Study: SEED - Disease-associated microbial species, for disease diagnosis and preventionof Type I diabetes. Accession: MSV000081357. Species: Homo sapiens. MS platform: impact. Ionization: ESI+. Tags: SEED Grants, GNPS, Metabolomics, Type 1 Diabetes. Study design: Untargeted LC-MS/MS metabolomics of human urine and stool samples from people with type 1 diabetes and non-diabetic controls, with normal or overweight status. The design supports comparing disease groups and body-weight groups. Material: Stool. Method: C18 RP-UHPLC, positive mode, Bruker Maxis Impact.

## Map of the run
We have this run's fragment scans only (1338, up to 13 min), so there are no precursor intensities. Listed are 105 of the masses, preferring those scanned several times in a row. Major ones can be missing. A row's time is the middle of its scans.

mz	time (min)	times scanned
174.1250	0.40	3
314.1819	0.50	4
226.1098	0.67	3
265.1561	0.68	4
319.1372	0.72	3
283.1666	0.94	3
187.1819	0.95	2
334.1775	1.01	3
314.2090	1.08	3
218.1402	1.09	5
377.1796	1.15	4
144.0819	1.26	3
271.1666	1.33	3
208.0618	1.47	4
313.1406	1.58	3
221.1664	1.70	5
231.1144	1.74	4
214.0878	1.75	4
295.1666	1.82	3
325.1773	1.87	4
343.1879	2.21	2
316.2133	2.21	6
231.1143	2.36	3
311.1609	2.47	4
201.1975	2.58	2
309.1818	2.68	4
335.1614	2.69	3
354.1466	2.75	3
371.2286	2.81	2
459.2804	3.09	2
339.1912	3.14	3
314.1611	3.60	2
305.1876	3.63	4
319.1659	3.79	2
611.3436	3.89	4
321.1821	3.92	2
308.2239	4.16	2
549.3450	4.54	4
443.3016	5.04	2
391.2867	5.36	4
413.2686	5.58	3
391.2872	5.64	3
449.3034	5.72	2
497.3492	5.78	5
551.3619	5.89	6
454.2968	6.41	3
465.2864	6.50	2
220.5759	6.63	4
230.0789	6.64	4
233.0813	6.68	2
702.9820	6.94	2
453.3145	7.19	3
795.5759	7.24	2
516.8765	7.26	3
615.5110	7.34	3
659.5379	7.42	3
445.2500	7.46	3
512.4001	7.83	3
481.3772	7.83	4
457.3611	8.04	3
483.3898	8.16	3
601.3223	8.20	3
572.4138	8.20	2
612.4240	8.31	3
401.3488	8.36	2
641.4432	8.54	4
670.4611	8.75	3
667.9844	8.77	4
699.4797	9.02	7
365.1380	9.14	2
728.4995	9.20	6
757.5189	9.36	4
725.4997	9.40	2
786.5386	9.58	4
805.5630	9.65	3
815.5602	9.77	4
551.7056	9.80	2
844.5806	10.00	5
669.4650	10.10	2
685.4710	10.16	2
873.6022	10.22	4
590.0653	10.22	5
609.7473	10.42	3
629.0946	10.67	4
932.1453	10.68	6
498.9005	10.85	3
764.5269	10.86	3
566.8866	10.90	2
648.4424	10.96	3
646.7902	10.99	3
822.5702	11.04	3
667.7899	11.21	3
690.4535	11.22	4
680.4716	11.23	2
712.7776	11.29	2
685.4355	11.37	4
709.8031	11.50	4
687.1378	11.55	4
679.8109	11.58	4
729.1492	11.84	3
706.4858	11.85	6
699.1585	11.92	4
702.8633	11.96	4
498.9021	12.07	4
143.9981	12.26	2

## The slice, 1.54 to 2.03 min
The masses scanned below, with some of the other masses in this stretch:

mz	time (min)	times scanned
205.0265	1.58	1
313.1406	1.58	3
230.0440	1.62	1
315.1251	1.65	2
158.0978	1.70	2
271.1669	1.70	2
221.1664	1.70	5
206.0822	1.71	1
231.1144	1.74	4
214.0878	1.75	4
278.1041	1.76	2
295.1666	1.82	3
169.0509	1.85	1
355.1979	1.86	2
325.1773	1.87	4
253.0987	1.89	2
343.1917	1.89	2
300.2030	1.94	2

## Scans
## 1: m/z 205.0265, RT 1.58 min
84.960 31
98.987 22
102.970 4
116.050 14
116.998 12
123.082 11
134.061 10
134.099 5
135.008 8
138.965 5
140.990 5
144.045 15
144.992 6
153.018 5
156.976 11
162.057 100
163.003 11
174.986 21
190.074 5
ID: Reads as calcium adduct ion (CaC5H11NO5+). (p = 0.64)

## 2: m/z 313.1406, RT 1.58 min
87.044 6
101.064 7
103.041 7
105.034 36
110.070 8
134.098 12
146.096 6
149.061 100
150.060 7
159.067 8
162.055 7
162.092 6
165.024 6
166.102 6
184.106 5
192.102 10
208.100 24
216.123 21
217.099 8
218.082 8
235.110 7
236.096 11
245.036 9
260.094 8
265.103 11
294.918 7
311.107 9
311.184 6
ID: Best ion formula, uncertain: C14H21N2O6+. The call may need more than this one scan. (p = 0.72).
Peak formulas, by exact mass:
  m/z 87.044 C4H7O2+
  m/z 103.041 C4H7O3+
  m/z 105.034 C7H5O+
  m/z 134.098 C9H12N+ (loss of C5H9NO6)
  m/z 149.061 C9H9O2+ (loss of C5H12N2O4)
  m/z 159.067 C7H11O4+ (loss of C7H10N2O2)
  m/z 162.092 C10H12NO+ (loss of C4H9NO5)
  m/z 192.102 C11H14NO2+ (loss of C3H7NO4)
  m/z 216.123 C10H18NO4+ (loss of C4H3NO2)
  m/z 217.099 C12H13N2O2+
  m/z 218.082 C12H12NO3+
  m/z 235.110 C12H15N2O3+ (loss of C2H6O3)
  m/z 260.094 C14H14NO4+ (loss of 2 H2O + NH3)

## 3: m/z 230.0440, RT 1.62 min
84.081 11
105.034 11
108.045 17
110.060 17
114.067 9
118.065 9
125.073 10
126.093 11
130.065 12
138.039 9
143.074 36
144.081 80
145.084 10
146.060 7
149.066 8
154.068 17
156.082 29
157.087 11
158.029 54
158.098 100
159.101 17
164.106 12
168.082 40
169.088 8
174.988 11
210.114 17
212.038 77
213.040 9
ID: Not annotated.

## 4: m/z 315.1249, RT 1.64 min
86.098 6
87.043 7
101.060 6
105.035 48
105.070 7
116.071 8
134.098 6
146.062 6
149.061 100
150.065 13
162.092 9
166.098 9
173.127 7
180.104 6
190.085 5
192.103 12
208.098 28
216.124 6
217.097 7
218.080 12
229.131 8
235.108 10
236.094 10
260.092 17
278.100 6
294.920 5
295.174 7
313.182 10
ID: Tentatively Diethylene glycol dibenzoate, O=C(OCCOCCOC(=O)c1ccccc1)c1ccccc1 (C18H18O5, [M+H]+). (p = 0.65).
Peak formulas, by exact mass:
  m/z 101.060 C5H9O2+
  m/z 105.035 C7H5O+
  m/z 105.070 C8H9+
  m/z 149.061 C9H9O2+ (loss of C9H10O3)
Structure candidates for C18H18O5 [M+H]+, most likely first:
  Diethylene glycol dibenzoate, O=C(OCCOCCOC(=O)c1ccccc1)c1ccccc1 65%
  something else 35%

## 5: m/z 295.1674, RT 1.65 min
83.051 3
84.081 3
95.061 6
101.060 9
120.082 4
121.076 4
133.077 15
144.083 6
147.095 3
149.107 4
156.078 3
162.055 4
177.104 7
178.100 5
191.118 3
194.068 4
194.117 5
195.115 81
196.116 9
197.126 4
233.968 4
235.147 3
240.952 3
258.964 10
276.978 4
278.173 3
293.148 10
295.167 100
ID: Best ion formula, uncertain: C15H23N2O4+. (p = 0.61).
Peak formulas, by exact mass:
  m/z 83.051 C5H7O+
  m/z 95.061 C5H7N2+
  m/z 101.060 C5H9O2+ (loss of C10H14N2O2)
  m/z 120.082 C8H10N+ (loss of C7H13NO4)
  m/z 133.077 C8H9N2+ (loss of C7H14O4)
  m/z 144.083 C10H10N+ (loss of C5H13NO4)
  m/z 177.104 C10H13N2O+ (loss of C5H10O3)
  m/z 191.118 C11H15N2O+ (loss of C4H8O3)
  m/z 195.115 C10H15N2O2+ (loss of C5H8O2)
  m/z 295.167 C15H23N2O4+ precursor

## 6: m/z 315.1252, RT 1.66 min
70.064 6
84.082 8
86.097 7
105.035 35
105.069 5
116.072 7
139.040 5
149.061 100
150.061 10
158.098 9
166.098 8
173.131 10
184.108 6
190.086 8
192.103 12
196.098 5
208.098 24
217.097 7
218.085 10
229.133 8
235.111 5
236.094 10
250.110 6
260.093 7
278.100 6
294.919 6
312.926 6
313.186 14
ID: Tentatively Diethylene glycol dibenzoate, O=C(OCCOCCOC(=O)c1ccccc1)c1ccccc1 (C18H18O5, [M+H]+). This scan alone may not settle the call. (p = 0.65).
Peak formulas, by exact mass:
  m/z 105.035 C7H5O+
  m/z 139.040 C7H7O3+ (loss of C11H12O2)
  m/z 149.061 C9H9O2+ (loss of C9H10O3)
Structure candidates for C18H18O5 [M+H]+, most likely first:
  Diethylene glycol dibenzoate, O=C(OCCOCCOC(=O)c1ccccc1)c1ccccc1 65%
  something else 35%

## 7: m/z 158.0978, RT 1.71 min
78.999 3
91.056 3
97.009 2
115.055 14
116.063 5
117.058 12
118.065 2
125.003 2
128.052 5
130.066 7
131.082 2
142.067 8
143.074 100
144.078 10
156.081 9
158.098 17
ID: Composition C11H12N+; not identified further. May be an in-source fragment. (p = 1.00).
Peak formulas, by exact mass:
  m/z 115.055 C9H7+ (loss of C2H5N)
  m/z 117.058 C8H7N+•
  m/z 128.052 C9H6N+ (loss of C2H6)
  m/z 130.066 C9H8N+ (loss of C2H4)
  m/z 142.067 C10H8N+ (loss of CH4)
  m/z 143.074 C10H9N+•
  m/z 158.098 C11H12N+ precursor

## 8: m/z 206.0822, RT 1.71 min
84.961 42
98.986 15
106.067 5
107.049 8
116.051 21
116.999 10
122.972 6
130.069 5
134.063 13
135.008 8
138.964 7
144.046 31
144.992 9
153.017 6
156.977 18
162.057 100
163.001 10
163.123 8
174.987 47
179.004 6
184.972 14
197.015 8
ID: Ion C11H12NO3+, likely [M+H]+ of C11H11NO3; structure open. Much of the strong signal is not assigned to this ion.

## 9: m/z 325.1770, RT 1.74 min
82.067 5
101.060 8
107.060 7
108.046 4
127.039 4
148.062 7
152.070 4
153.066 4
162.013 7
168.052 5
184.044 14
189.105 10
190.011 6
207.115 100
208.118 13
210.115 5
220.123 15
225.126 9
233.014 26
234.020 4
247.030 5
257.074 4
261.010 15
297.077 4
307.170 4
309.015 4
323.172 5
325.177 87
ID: Candidate ion formulas, none certain: C16H25N2O5+ 0.53. If right, neutral C16H24N2O5, [M+H]+. Under C16H25N2O5+: assigned ions: 225.126 C11H17N2O3+, 210.115 C11H16NO3+, 207.115 C11H15N2O2+, 189.105 C11H13N2O+, 148.062 C5H10NO4+, 127.039 C6H7O3+, 101.060 C5H9O2+, 82.067 C5H8N+.

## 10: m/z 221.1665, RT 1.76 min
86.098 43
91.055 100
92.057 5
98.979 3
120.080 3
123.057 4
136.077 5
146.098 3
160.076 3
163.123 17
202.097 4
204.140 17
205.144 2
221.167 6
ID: Ion C13H21N2O+, likely [M+H]+ of C13H20N2O; structure open. (p = 0.96). Likely class: Benzene and substituted derivatives.
Peak formulas, by exact mass:
  m/z 86.098 C5H12N+ (loss of C8H9NO)
  m/z 91.055 C7H7+ (loss of C6H14N2O)
  m/z 136.077 C8H10NO+ (loss of C5H11N)
  m/z 163.123 C10H15N2+ (loss of C3H6O)
  m/z 204.140 C13H18NO+ (loss of NH3)
  m/z 221.167 C13H21N2O+ precursor
Structure candidates for C13H20N2O [M+H]+, most likely first:
  N-(5-aminopentyl)-2-phenylacetamide, NCCCCCNC(=O)Cc1ccccc1 (in silico) 22%
  something else 78%

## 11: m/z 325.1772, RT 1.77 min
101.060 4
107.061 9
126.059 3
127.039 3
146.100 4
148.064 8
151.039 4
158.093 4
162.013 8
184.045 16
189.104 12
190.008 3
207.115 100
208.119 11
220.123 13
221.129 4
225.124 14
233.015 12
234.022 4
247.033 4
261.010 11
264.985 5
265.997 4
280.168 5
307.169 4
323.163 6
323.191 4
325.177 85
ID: Candidate ion formulas, none certain: C16H25N2O5+ 0.74. If right, neutral C16H24N2O5, [M+H]+. Under C16H25N2O5+: assigned product ions: 225.124 C11H17N2O3+, 207.115 C11H15N2O2+, 189.104 C11H13N2O+, 107.061 C6H7N2+, 101.060 C5H9O2+.

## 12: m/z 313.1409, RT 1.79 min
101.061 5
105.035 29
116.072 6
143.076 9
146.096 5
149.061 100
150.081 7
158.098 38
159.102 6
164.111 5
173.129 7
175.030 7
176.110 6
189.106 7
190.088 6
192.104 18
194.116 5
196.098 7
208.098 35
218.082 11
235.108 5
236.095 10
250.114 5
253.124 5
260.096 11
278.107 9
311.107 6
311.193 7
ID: Best ion formula, uncertain: C14H21N2O6+. (p = 0.65).
Peak formulas, by exact mass:
  m/z 101.061 C5H9O2+
  m/z 105.035 C7H5O+
  m/z 116.072 C5H10NO2+ (loss of C9H11NO4)
  m/z 149.061 C9H9O2+ (loss of C5H12N2O4)
  m/z 158.098 C11H12N+ (loss of C3H9NO6)
  m/z 173.129 C8H17N2O2+ (loss of C6H4O4)
  m/z 190.088 C11H12NO2+ (loss of C3H9NO4)
  m/z 192.104 C11H14NO2+ (loss of C3H7NO4)
  m/z 196.098 C10H14NO3+ (loss of C4H7NO3)
  m/z 208.098 C11H14NO3+ (loss of C3H7NO3)
  m/z 218.082 C12H12NO3+
  m/z 235.108 C12H15N2O3+ (loss of C2H6O3)
  m/z 236.095 C12H14NO4+ (loss of C2H7NO2)
  m/z 260.096 C14H14NO4+ (loss of 2 H2O + NH3)

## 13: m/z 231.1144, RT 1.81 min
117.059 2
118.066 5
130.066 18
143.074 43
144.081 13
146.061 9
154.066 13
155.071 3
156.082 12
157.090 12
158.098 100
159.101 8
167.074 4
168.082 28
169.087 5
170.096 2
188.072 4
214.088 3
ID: Putatively Tetrahydroharman-3-carboxylic acid (C13H14N2O2, [M+H]+): CC1NC(C(=O)O)Cc2c1[nH]c1ccccc21. (Harmala alkaloids).
Peak formulas, by exact mass:
  m/z 118.066 C8H8N+ (loss of C5H7NO2)
  m/z 130.066 C9H8N+ indolylmethyl (quinolinium)
  m/z 143.074 C10H9N+•
  m/z 144.081 C10H10N+ (loss of C3H5NO2)
  m/z 146.061 C9H8NO+ (loss of C4H7NO)
  m/z 154.066 C11H8N+ (loss of C2H7NO2)
  m/z 156.082 C11H10N+ (loss of C2H5NO2)
  m/z 157.090 C11H11N+•
  m/z 158.098 C11H12N+ (loss of C2H3NO2)
  m/z 168.082 C12H10N+ (loss of CH5NO2)
  m/z 170.096 C12H12N+ (loss of CH3NO2)
  m/z 188.072 C11H10NO2+ (loss of C2H5N)
  m/z 214.088 C13H12NO2+ (loss of NH3)

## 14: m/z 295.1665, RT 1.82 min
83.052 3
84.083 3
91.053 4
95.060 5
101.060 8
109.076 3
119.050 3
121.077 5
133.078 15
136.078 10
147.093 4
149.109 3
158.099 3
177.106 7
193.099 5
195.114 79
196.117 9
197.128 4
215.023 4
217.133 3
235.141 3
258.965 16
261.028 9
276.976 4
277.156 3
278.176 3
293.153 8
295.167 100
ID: Candidate ion formulas, none certain: C15H23N2O4+ 0.69. If right, neutral C15H22N2O4, [M+H]+. Under C15H23N2O4+: fragments: 277.156 C15H21N2O3+, 195.114 C10H15N2O2+, 193.099 C10H13N2O2+, 147.093 C9H11N2+, 136.078 C8H10NO+, 133.078 C8H9N2+, 121.077 C7H9N2+, 101.060 C5H9O2+, 95.060 C5H7N2+.

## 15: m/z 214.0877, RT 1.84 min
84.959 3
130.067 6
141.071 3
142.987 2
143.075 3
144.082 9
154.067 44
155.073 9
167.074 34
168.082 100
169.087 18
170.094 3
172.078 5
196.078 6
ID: Comes out with scan 13, and together they fit one molecule, C13H14N2O2, as [M+H]+ there and [M+H-NH3]+ here. So this ion is probably C13H12NO2+.
Peak formulas, by exact mass:
  m/z 130.067 C9H8N+ (loss of C4H4O2)
  m/z 144.082 C10H10N+ (loss of C3H2O2)
  m/z 154.067 C11H8N+ (loss of C2H4O2)
  m/z 167.074 C12H9N+•
  m/z 168.082 C12H10N+ (loss of CH2O2)
  m/z 172.078 C11H10NO+ (loss of C2H2O)
  m/z 196.078 C13H10NO+ (loss of H2O)
Structure candidates for C13H11NO2 [M+H]+, most likely first:
  5-(1H-indol-3-yl)penta-2,4-dienoic acid, O=C(O)C=CC=Cc1c[nH]c2ccccc12 5%
  2-(3H-pyrrolo[1,2-a]indol-3-yl)acetic acid, O=C(O)CC1C=Cn2c1cc1ccccc12 5%
  something else 90%

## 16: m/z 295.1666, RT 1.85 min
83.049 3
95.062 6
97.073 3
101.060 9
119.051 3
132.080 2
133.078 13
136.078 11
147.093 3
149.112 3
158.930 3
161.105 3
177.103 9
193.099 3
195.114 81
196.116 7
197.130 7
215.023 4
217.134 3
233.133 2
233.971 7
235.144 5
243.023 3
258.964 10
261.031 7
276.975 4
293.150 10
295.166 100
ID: Candidate ion formulas, none certain: C15H23N2O4+ 0.87. If right, neutral C15H22N2O4, [M+H]+. Under C15H23N2O4+: fragment formulas: 235.144 C13H19N2O2+, 197.130 C10H17N2O2+, 195.114 C10H15N2O2+, 193.099 C10H13N2O2+, 177.103 C10H13N2O+, 147.093 C9H11N2+, 136.078 C8H10NO+, 133.078 C8H9N2+, 101.060 C5H9O2+, 95.062 C5H7N2+.

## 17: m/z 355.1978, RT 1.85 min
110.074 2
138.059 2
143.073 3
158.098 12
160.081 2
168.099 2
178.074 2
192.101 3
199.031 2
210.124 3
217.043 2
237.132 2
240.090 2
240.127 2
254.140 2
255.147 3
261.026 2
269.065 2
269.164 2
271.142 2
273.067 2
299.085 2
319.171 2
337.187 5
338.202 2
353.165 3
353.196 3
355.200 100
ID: Precursor loses H2O to 337.187. Fragments with one fitting formula: 158.098 C11H12N+.

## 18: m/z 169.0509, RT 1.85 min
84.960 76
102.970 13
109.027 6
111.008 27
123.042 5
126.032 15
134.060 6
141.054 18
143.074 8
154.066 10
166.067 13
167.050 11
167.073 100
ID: Composition C8H9O4+; not identified further. This scan alone may not settle the call. Much of the strong signal is not assigned to this ion.

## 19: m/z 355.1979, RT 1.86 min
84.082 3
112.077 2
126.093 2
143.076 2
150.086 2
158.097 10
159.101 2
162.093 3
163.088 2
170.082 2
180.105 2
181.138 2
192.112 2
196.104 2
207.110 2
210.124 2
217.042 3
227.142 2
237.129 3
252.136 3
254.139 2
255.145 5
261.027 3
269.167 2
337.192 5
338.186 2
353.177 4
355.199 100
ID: Fragments with one fitting formula: 158.097 C11H12N+, 126.093 C7H12NO+, 84.082 C5H10N+. Often a marker: 84.082 (lysine or pipecolate immonium); isomers are possible.

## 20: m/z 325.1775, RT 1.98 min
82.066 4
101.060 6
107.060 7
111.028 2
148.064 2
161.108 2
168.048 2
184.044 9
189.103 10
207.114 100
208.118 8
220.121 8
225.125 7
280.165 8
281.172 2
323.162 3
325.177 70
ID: Candidate ion formulas, none certain: C16H25N2O5+ 0.35.

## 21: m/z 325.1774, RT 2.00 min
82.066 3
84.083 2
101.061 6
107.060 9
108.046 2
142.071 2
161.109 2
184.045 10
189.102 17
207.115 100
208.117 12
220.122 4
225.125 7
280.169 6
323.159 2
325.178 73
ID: Candidate ion formulas, none certain: C16H25N2O5+ 0.30.

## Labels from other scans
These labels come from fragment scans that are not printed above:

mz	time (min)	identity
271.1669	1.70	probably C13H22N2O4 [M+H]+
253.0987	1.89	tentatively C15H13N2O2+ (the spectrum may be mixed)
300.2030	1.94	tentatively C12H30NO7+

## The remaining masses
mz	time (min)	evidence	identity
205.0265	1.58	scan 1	probably a calcium adduct ion
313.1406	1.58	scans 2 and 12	tentatively C14H21N2O6+
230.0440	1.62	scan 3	unlabelled
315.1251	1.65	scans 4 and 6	tentatively Diethylene glycol dibenzoate, C18H18O5 [M+H]+, usually a lab contaminant
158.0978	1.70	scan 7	C11H12N+
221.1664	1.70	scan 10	probably C13H20N2O [M+H]+
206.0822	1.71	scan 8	probably C11H11NO3 [M+H]+ (the spectrum may be mixed)
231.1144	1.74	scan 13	putatively Tetrahydroharman-3-carboxylic acid, C13H14N2O2 [M+H]+
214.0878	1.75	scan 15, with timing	probably [M+H-NH3]+ of the molecule that gives 231.1144 (putatively Tetrahydroharman-3-carboxylic acid)
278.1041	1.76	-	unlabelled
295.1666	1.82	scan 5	tentatively C15H23N2O4+
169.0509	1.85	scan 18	probably C8H9O4+ (the spectrum may be mixed)
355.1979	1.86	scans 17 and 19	unlabelled
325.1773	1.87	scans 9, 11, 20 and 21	unlabelled
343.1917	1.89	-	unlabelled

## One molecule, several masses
- At 1.74 min, 2 masses probably come from one molecule, putatively Tetrahydroharman-3-carboxylic acid (C13H14N2O2): 231.1144 [M+H]+ and 214.0878 [M+H-NH3]+.